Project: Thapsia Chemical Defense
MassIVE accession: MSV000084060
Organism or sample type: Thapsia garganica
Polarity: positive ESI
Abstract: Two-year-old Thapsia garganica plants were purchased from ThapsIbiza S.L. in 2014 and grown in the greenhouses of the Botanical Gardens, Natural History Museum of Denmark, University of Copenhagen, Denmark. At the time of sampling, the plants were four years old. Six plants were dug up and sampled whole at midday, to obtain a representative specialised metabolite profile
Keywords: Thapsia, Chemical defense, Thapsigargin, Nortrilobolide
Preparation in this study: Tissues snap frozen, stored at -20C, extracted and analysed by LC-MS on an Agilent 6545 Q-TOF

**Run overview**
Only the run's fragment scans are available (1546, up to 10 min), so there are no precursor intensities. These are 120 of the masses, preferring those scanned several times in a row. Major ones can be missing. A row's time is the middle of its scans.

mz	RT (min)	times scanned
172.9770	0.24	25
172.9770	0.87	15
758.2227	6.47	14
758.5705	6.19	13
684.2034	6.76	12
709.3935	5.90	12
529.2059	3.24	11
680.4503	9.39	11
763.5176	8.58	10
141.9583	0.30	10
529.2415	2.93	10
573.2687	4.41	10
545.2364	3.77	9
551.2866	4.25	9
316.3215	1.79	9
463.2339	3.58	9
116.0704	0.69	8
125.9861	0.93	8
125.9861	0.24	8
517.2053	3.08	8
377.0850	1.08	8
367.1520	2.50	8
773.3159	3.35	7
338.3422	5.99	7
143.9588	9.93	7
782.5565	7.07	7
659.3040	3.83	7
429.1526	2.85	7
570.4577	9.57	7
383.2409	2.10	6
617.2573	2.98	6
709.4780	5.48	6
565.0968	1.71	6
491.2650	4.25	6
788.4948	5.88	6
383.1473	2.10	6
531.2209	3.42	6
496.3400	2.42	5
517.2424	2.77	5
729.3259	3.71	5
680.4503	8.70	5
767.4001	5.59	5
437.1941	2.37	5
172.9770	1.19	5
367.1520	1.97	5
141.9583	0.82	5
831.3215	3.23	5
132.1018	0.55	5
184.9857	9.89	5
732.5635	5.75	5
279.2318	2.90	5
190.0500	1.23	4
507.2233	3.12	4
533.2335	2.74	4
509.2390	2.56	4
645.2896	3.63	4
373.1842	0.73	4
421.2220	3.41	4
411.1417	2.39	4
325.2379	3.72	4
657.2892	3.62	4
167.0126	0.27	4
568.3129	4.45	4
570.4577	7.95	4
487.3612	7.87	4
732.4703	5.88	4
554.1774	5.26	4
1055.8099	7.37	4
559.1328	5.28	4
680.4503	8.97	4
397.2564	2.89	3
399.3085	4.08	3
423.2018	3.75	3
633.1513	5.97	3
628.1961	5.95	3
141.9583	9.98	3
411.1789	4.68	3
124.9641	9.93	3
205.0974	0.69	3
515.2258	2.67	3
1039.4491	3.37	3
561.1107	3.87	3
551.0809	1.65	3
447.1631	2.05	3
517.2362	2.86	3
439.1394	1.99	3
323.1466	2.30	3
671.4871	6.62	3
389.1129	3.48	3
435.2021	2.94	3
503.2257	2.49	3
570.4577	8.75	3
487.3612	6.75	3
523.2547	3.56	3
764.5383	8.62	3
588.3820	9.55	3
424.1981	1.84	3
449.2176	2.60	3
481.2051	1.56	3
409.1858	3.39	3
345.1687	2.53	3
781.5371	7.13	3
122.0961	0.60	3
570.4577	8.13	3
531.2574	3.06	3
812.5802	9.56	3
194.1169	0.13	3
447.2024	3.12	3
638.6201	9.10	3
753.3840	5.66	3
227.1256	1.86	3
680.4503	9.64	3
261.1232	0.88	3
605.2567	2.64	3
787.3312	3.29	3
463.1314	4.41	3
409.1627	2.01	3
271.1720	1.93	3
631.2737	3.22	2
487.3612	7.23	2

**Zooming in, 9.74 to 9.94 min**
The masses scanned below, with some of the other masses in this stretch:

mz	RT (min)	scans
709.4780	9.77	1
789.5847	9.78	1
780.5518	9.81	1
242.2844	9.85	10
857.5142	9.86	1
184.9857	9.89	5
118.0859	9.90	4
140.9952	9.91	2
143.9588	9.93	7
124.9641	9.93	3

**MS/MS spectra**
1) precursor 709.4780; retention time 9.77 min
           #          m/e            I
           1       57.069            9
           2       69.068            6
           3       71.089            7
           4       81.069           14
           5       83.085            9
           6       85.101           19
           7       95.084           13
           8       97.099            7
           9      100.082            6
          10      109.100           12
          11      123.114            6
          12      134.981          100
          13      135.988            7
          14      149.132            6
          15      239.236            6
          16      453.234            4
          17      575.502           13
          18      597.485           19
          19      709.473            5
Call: Likely formula C38H71O8P ([M+Na]+, ion C38H71NaO8P+).
Peaks:
57.069 C4H9+
81.069 C6H9+
83.085 C6H11+
85.101 C6H13+
109.100 C8H13+
134.981 CH5NaO4P+
149.132 C11H17+
239.236 C16H31O+
453.234 C22H39NaO6P+
709.473 C38H71NaO8P+ (precursor)

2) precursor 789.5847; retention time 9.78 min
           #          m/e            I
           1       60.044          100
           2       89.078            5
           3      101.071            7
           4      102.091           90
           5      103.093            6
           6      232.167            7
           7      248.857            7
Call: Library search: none. No formula scored well. Fragments with one fitting formula: 101.071 C4H9N2O+, 60.044 C2H6NO+.

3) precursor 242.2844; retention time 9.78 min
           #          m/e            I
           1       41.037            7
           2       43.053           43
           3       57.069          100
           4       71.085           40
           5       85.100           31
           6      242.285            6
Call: Composition C16H36N+; not identified further. Likely class: Organonitrogen compounds.
Peaks:
43.053 C3H7+
57.069 C4H9+
71.085 C5H11+
85.100 C6H13+
242.285 C16H36N+ (precursor)

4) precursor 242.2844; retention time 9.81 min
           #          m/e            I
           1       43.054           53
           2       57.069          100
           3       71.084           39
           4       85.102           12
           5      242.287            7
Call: Composition C16H36N+; not identified further. Likely class: Organonitrogen compounds.
Peaks:
43.054 C3H7+
57.069 C4H9+
71.084 C5H11+
85.102 C6H13+

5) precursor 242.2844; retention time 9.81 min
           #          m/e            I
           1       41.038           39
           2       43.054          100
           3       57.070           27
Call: Composition C16H36N+; not identified further.
Peaks:
41.038 C3H5+
43.054 C3H7+
57.070 C4H9+

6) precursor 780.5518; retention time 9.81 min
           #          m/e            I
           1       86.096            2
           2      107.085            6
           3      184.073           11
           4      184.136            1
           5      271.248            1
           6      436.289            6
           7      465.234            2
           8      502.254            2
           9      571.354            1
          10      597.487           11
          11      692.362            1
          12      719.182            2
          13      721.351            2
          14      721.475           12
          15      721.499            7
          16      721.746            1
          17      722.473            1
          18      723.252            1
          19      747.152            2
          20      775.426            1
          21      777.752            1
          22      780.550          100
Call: Composition C42H80NNaO8P+; not identified further. Likely class: Glycerophospholipids.
Peaks:
86.096 C5H12N+
107.085 C8H11+
465.234 C23H39NaO6P+
721.475 C39H71NaO8P+ (C3H9N lost)
721.499 C39H73NNaO7P+•
722.473 C38H70NNaO8P+ (C4H10 lost)
780.550 C42H80NNaO8P+ (precursor)

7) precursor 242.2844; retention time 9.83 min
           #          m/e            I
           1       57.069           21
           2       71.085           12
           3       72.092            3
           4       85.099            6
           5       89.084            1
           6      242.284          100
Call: Composition C16H36N+; not identified further. Likely class: Organonitrogen compounds.
Peaks:
57.069 C4H9+
71.085 C5H11+
242.284 C16H36N+ (precursor)

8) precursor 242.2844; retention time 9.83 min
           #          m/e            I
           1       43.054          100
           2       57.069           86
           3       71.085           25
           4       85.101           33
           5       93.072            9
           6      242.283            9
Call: Composition C16H36N+; not identified further.
Peaks:
43.054 C3H7+
57.069 C4H9+
71.085 C5H11+
85.101 C6H13+
242.283 C16H36N+ (precursor)

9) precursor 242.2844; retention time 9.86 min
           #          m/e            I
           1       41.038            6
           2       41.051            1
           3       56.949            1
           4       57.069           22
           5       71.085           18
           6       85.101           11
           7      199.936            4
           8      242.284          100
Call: Composition C16H36N+; not identified further. Likely class: Organonitrogen compounds.
Peaks:
41.038 C3H5+
57.069 C4H9+
71.085 C5H11+
85.101 C6H13+
242.284 C16H36N+ (precursor)

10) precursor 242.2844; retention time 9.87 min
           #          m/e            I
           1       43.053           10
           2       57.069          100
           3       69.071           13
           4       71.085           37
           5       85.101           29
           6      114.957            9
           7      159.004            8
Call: Composition C16H36N+; not identified further.
Peaks:
43.053 C3H7+
57.069 C4H9+
69.071 C5H9+
71.085 C5H11+
85.101 C6H13+

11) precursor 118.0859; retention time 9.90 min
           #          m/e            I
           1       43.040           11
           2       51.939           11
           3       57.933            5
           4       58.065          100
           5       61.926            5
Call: Composition C5H12NO2+; not identified further.
Peaks:
58.065 C3H8N+ (C2H4O2 lost)

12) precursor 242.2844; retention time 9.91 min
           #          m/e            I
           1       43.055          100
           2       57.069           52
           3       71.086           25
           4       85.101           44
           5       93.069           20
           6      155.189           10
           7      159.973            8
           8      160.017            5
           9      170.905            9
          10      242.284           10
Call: Composition C16H36N+; not identified further. Likely class: Organonitrogen compounds.
Peaks:
43.055 C3H7+
57.069 C4H9+
71.086 C5H11+
85.101 C6H13+
242.284 C16H36N+ (precursor)

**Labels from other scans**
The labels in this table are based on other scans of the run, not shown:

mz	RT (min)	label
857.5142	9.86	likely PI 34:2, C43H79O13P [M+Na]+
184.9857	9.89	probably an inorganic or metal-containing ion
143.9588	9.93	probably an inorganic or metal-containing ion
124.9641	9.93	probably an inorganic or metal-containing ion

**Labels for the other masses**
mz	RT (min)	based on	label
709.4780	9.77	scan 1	probably C38H71O8P [M+Na]+
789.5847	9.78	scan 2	unassigned
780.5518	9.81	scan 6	C42H80NNaO8P+
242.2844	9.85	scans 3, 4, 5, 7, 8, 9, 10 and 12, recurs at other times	C16H36N+ (perhaps background, or a peak's tail)
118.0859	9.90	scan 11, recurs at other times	C5H12NO2+ (perhaps background, or a peak's tail)
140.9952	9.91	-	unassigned